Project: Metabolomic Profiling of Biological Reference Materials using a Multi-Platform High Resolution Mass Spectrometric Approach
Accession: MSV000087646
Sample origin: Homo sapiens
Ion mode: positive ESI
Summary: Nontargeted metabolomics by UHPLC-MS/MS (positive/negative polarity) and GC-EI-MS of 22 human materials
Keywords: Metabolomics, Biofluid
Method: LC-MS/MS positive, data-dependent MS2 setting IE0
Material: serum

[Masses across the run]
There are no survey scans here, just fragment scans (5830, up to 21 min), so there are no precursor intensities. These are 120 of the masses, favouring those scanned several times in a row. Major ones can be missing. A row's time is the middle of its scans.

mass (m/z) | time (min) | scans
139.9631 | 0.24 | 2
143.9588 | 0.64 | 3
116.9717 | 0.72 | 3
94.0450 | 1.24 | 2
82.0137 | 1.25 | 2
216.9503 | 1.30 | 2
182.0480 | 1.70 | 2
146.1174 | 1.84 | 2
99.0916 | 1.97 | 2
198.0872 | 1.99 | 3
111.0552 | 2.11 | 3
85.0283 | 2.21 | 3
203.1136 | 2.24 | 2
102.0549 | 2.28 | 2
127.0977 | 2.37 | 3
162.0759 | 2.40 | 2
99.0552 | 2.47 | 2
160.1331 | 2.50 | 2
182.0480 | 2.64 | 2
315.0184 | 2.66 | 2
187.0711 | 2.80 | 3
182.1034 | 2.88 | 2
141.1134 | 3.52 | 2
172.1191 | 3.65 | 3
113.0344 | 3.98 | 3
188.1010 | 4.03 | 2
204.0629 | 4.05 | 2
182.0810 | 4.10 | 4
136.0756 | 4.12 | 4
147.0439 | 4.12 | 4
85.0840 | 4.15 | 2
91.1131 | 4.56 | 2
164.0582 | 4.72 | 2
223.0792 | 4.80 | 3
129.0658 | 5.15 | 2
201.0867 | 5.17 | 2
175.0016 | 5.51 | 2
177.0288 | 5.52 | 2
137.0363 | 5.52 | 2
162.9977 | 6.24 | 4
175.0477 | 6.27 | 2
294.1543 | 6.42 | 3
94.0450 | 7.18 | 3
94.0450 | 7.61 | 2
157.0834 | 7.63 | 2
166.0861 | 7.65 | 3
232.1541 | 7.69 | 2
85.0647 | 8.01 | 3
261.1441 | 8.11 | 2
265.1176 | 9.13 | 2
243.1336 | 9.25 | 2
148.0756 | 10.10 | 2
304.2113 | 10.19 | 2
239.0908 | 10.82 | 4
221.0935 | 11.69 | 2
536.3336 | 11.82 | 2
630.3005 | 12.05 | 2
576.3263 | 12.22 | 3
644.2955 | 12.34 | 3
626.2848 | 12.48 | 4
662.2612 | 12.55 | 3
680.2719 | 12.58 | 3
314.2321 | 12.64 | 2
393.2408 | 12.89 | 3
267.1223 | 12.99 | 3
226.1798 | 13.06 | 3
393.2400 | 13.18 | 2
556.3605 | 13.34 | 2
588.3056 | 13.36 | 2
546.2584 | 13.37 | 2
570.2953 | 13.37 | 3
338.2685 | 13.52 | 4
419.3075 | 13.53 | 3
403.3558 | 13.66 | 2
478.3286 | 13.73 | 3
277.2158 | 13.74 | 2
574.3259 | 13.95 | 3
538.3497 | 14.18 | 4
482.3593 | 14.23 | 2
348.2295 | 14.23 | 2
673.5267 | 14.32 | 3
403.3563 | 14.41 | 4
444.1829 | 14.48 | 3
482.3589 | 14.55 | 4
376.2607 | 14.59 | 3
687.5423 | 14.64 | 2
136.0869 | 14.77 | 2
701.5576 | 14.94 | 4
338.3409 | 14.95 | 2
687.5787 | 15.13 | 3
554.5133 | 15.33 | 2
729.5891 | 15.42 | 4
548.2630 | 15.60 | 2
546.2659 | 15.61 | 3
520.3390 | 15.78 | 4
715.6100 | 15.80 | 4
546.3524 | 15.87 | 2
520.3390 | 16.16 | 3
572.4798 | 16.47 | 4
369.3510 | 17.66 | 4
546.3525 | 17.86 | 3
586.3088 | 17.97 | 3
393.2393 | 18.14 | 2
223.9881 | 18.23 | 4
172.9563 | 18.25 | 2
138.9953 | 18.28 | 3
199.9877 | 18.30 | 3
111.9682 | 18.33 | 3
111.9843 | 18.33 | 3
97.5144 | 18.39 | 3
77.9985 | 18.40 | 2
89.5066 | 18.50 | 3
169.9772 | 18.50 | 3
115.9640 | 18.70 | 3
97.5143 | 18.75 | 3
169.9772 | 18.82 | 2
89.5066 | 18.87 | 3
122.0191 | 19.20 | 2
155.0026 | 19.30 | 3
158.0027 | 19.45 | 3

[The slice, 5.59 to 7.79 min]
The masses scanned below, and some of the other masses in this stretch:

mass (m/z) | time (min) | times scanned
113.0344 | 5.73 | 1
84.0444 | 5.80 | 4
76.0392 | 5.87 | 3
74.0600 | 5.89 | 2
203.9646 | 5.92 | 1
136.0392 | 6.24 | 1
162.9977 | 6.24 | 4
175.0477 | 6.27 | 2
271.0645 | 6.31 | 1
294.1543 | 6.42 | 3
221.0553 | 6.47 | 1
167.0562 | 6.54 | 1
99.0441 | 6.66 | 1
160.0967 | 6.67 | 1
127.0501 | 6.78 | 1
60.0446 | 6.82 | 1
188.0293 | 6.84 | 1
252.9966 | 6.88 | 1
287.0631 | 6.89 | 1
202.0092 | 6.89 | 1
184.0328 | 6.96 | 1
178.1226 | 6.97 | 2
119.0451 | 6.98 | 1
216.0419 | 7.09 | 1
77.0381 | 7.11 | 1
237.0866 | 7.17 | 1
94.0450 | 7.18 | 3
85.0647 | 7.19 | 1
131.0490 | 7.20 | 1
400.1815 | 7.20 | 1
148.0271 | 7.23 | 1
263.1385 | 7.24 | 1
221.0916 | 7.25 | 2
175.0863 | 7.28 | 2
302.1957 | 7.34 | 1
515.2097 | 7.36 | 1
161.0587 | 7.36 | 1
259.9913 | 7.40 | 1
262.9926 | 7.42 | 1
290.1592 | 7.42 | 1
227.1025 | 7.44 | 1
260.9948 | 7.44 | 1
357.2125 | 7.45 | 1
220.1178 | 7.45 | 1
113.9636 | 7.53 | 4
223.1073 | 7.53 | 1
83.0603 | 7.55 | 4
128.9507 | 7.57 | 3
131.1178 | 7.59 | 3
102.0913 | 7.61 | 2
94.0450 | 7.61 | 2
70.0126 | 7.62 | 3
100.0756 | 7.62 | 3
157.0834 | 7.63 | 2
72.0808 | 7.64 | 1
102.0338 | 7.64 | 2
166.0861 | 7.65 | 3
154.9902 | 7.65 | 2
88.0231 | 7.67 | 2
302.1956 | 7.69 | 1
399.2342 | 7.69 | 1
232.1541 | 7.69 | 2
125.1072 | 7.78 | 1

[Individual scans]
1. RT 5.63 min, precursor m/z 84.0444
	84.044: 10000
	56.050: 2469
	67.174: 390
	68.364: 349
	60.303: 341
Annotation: Ion C4H6NO+, likely [M+H]+ of C4H5NO; structure open. A better scan would help confirm this.
Assigned peaks: 84.044 = C4H6NO+ precursor | 56.050 = C3H6N+ (CO lost)

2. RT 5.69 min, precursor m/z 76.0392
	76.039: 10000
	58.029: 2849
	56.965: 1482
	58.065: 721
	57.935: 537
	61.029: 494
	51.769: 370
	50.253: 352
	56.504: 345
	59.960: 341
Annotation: [M+H]+ of C2H5NO2; a weak lead is Glycine, NCC(=O)O or something close to it.

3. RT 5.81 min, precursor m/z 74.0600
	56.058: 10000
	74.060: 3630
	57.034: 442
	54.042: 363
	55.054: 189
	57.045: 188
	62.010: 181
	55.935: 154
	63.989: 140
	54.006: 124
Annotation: Composition C3H8NO+; not identified further. May be an in-source fragment.

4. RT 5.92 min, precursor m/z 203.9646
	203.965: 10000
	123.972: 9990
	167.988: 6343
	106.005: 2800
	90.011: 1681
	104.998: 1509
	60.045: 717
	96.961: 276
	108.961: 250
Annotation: Ion C4H8Cl2NO2S+, likely [M+H]+ of C4H7Cl2NO2S; structure open.
Assigned peaks: 203.965 = C4H8Cl2NO2S+ precursor | 167.988 = C4H7ClNO2S+ (HCl lost) | 123.972 = C3H4Cl2N+ (CH4O2S lost) | 106.005 = C3H5ClNO+ (CH3ClOS lost) | 90.011 = C3H5ClN+ | 60.045 = C2H6NO+
Structure candidates for C4H7Cl2NO2S [M+H]+, most likely first: CS(=O)(=O)N1CC(Cl)(Cl)C1 (in silico), p=16% | something else, p=84%

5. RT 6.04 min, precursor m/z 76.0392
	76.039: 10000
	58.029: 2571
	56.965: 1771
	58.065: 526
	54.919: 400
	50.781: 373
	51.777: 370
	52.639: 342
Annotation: [M+H]+ of C2H5NO2; a weak lead is Glycine, NCC(=O)O or something close to it.

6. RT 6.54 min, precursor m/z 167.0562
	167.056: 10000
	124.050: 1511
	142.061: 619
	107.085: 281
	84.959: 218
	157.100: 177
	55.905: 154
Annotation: Ion C6H7N4O2+, likely [M+H]+ of C6H6N4O2; structure open.
Assigned peaks: 167.056 = C6H7N4O2+ precursor | 124.050 = C5H6N3O+ (HNCO lost)
Structure candidates for C6H6N4O2 [M+H]+, most likely first: 7-methylxanthine, Cn1cnc2nc(O)nc(O)c21, p=16% | 8-Methylxanthine, Cc1nc2[nH]c(=O)[nH]c(=O)c2[nH]1, p=9% | 9-Methylxanthine, Cn1cnc2c(=O)[nH]c(=O)[nH]c21, p=5% | 5-amino-3-methylimidazo[4,5-d][1,3]oxazin-7-one, Cn1cnc2c(=O)oc(N)nc21, p=3% | something else, p=67%

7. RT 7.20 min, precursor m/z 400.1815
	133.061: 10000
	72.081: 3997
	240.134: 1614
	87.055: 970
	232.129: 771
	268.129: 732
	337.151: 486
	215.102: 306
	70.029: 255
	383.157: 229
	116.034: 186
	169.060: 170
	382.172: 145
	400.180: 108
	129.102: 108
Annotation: Ion C16H26N5O7+, likely [M+H]+ of C16H25N5O7; structure open.
Assigned peaks: 400.180 = C16H26N5O7+ precursor | 337.151 = C15H21N4O5+ (CH5NO2 lost) | 268.129 = C12H18N3O4+ | 240.134 = C11H18N3O3+ | 232.129 = C9H18N3O4+ | 133.061 = C4H9N2O3+ | 87.055 = C3H7N2O+ | 72.081 = C4H10N+

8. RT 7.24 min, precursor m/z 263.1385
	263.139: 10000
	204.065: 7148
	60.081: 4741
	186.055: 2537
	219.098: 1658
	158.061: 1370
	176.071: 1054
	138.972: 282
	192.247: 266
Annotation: Composition C14H19N2O3+; not identified further.
Assigned peaks: 263.139 = C14H19N2O3+ precursor | 204.065 = C11H10NO3+ (C3H9N lost) | 186.055 = C11H8NO2+ | 176.071 = C10H10NO2+ (C4H9NO lost) | 158.061 = C10H8NO+ | 60.081 = C3H10N+
Structure candidates for C14H18N2O3 [M]+, most likely first: C[N+](C)(C)C(Cc1c[nH]c2ccc(O)cc12)C(=O)[O-], p=10% | something else, p=90%

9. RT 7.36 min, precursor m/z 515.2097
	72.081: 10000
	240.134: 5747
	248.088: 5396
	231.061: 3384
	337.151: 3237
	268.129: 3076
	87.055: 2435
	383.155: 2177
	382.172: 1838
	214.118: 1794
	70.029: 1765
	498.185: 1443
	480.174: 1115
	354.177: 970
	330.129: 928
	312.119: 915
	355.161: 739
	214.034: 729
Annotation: Ion C20H31N6O10+, likely [M+H]+ of C20H30N6O10; structure open. Likely class: Polypeptides.
Assigned peaks: 480.174 = C20H26N5O9+ (H2O + NH3 lost) | 354.177 = C15H24N5O5+ | 337.151 = C15H21N4O5+ | 330.129 = C13H20N3O7+ | 312.119 = C13H18N3O6+ | 268.129 = C12H18N3O4+ | 248.088 = C8H14N3O6+ | 240.134 = C11H18N3O3+ | 231.061 = C8H11N2O6+ | 214.118 = C9H16N3O3+ | 214.034 = C8H8NO6+ | 87.055 = C3H7N2O+ | 72.081 = C4H10N+ | 70.029 = C3H4NO+
Structure candidates for C20H30N6O10 [M+H]+, most likely first: CC(C)C(NC(=O)CNC(=O)C1CCC(=O)N1)C(=O)NC(CC(N)=O)C(=O)NC(CC(=O)O)C(=O)O (in silico), p=17% | something else, p=83%

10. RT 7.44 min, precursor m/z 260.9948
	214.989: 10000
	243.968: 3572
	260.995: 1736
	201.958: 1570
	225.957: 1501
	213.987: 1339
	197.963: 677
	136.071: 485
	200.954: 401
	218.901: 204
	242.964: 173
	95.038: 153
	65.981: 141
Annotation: Composition C9H11BrNO3+; not identified further. What was isolated is the M+1 isotope of that ion.

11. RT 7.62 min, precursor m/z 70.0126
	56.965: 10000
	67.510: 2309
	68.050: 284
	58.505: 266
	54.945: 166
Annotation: Likely inorganic or metal-containing ion. A better scan would help confirm this.

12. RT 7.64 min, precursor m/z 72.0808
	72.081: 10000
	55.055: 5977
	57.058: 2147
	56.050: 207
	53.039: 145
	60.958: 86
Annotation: Ion C4H10N+, likely [M+H]+ of C4H9N; structure open.
Assigned peaks: 72.081 = C4H10N+ precursor | 55.055 = C4H7+ (NH3 lost)
Structure candidates, most likely first: Pyrrolidine, C1CCNC1 as [M+H]+, p=19% | 1-amino-2-methylpropan-2-ol, CC(C)(O)CN as [M+H-H2O]+, p=5% | something else, p=76%

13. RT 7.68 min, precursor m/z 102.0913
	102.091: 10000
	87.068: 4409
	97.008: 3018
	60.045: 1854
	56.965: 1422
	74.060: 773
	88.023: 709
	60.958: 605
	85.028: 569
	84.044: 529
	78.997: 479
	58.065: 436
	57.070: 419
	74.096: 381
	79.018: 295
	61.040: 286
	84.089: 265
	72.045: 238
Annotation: Composition C5H12NO+; not identified further. May be an in-source fragment.

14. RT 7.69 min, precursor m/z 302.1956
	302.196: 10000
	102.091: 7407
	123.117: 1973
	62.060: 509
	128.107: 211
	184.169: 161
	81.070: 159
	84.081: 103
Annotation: Tentatively CC1(C)CC(OC(=O)CCC(=O)O)CC(C)(C)N1CCO (C15H27NO5, [M+H]+).
Assigned peaks: 302.196 = C15H28NO5+ precursor | 123.117 = C9H15+ | 102.091 = C5H12NO+ | 62.060 = C2H8NO+
Structure candidates for C15H27NO5 [M+H]+, most likely first: CC1(C)CC(OC(=O)CCC(=O)O)CC(C)(C)N1CCO, p=65% | CC1(C)CC(O)CC(C)(C)N1CCOC(=O)CCC(=O)O, p=5% | CCON1C(C)(C)CC(OC(=O)CCC(=O)O)CC1(C)C, p=4% | CC(O)N1C(C)(C)CC(OC(=O)CCC(=O)O)CC1(C)C, p=3% | something else, p=23%

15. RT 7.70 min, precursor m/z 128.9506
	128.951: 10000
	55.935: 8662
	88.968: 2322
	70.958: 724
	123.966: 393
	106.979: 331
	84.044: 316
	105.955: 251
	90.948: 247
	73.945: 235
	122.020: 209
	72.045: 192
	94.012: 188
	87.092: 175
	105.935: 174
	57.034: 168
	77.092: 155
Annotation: Likely inorganic or metal-containing ion.

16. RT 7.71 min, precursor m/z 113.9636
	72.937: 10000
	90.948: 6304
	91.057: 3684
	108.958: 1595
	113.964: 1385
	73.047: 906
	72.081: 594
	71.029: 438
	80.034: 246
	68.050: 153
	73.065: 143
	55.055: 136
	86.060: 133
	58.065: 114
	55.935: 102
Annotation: Reads as iron adduct ion (FeC2H4NO+).

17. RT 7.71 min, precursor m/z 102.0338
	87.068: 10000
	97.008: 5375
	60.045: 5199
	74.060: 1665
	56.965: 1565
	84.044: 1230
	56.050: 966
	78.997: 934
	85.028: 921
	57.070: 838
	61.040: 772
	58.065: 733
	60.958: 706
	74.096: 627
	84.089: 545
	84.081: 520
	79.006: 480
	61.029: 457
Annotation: Formula: undetermined. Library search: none.

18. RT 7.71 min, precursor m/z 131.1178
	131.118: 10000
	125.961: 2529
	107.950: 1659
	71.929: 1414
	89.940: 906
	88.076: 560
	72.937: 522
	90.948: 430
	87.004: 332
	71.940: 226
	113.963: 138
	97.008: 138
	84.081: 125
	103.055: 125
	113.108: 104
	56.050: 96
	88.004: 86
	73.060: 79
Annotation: Composition C6H15N2O+; not identified further.

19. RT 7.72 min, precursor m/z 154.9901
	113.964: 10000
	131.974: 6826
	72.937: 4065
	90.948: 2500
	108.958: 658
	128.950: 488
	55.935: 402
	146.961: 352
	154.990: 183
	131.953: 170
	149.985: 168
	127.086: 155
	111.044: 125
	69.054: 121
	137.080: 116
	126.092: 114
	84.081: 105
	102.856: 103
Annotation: Likely inorganic or metal-containing ion.

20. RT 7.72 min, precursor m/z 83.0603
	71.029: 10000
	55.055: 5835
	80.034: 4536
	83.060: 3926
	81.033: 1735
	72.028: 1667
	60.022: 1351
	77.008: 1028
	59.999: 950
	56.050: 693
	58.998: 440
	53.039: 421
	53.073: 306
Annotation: Ion C4H7N2+, likely [M+H]+ of C4H6N2; structure open. Some main peaks are unassigned, so the spectrum may be mixed.

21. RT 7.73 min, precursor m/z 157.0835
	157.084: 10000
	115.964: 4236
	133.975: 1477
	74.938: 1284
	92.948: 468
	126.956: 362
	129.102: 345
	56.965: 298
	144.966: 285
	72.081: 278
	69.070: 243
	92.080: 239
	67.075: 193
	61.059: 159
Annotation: Formula: undetermined. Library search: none.

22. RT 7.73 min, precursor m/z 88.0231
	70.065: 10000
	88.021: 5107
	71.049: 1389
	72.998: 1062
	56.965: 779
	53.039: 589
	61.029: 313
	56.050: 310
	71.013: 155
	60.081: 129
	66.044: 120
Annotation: Formula: undetermined. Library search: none.

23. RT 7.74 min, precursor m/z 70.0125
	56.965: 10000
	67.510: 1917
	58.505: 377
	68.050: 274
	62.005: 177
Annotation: Likely inorganic or metal-containing ion. A better scan would help confirm this.

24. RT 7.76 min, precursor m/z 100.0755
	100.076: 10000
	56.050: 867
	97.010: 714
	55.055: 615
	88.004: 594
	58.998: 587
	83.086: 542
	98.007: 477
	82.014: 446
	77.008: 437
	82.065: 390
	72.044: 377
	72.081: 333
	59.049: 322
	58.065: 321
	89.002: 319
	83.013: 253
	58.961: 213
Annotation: Composition C5H10NO+; not identified further.

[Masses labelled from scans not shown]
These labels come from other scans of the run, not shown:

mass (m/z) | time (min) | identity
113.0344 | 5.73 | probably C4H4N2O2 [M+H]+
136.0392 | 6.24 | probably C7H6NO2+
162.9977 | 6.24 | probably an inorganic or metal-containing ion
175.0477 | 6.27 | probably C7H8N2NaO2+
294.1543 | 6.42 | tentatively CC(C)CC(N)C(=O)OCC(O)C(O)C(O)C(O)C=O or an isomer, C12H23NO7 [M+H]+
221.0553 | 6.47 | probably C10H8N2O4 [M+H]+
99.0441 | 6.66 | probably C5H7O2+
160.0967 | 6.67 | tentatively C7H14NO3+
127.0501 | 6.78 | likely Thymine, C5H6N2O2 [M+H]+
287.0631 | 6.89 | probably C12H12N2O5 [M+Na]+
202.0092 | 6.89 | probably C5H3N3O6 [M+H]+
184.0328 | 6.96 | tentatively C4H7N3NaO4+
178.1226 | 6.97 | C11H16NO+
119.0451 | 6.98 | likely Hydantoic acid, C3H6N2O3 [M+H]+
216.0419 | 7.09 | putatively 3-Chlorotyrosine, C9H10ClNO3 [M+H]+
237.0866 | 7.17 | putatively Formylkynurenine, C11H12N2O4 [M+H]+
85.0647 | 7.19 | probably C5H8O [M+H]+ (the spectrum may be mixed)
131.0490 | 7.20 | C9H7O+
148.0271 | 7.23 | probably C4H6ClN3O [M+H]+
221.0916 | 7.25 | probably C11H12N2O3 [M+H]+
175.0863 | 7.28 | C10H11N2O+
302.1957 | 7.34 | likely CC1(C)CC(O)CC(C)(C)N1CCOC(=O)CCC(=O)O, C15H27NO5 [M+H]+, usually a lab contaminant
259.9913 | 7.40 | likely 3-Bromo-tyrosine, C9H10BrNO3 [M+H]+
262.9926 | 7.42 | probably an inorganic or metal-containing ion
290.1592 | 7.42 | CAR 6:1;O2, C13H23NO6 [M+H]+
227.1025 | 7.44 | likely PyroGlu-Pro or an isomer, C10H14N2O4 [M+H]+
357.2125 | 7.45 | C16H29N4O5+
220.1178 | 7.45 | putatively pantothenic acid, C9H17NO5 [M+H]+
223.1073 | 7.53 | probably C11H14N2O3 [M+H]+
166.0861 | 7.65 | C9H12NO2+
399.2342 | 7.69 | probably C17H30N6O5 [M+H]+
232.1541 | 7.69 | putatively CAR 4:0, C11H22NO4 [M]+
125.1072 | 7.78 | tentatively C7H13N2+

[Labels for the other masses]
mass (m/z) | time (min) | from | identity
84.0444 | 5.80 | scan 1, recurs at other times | probably C4H5NO [M+H]+ (perhaps background, or a peak's tail)
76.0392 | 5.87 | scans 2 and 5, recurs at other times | tentatively Glycine or an isomer, C2H5NO2 [M+H]+ (perhaps background, or a peak's tail)
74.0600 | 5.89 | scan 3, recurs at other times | probably C3H8NO+ (perhaps background, or a peak's tail)
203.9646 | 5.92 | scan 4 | probably C4H7Cl2NO2S [M+H]+
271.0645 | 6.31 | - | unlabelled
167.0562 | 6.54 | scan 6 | probably C6H6N4O2 [M+H]+
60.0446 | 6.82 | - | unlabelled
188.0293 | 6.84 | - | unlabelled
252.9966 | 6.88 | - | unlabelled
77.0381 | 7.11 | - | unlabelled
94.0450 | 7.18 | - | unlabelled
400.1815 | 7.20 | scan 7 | probably C16H25N5O7 [M+H]+
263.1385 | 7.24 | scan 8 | C14H19N2O3+
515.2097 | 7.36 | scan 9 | probably C20H30N6O10 [M+H]+
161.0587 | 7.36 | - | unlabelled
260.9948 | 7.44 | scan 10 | perhaps an isotope peak of C9H11BrNO3+
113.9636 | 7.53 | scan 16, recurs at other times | probably an iron adduct ion (perhaps background, or a peak's tail)
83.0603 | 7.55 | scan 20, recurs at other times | probably C4H6N2 [M+H]+ (the spectrum may be mixed) (perhaps background, or a peak's tail)
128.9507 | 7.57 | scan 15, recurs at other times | probably an inorganic or metal-containing ion (perhaps background, or a peak's tail)
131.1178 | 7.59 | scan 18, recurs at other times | probably C6H15N2O+ (perhaps background, or a peak's tail)
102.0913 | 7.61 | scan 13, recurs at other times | probably C5H12NO+ (perhaps background, or a peak's tail)
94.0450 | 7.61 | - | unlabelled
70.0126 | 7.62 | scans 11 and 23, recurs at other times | probably an inorganic or metal-containing ion (perhaps background, or a peak's tail)
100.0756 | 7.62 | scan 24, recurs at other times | probably C5H10NO+ (perhaps background, or a peak's tail)
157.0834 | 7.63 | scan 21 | unlabelled
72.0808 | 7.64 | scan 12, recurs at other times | probably C4H9N [M+H]+ (perhaps background, or a peak's tail)
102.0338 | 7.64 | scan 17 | unlabelled
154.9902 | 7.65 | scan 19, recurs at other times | probably an inorganic or metal-containing ion (perhaps background, or a peak's tail)
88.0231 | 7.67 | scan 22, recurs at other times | unlabelled (perhaps background, or a peak's tail)
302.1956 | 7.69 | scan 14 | tentatively CC1(C)CC(OC(=O)CCC(=O)O)CC(C)(C)N1CCO, C15H27NO5 [M+H]+, usually a lab contaminant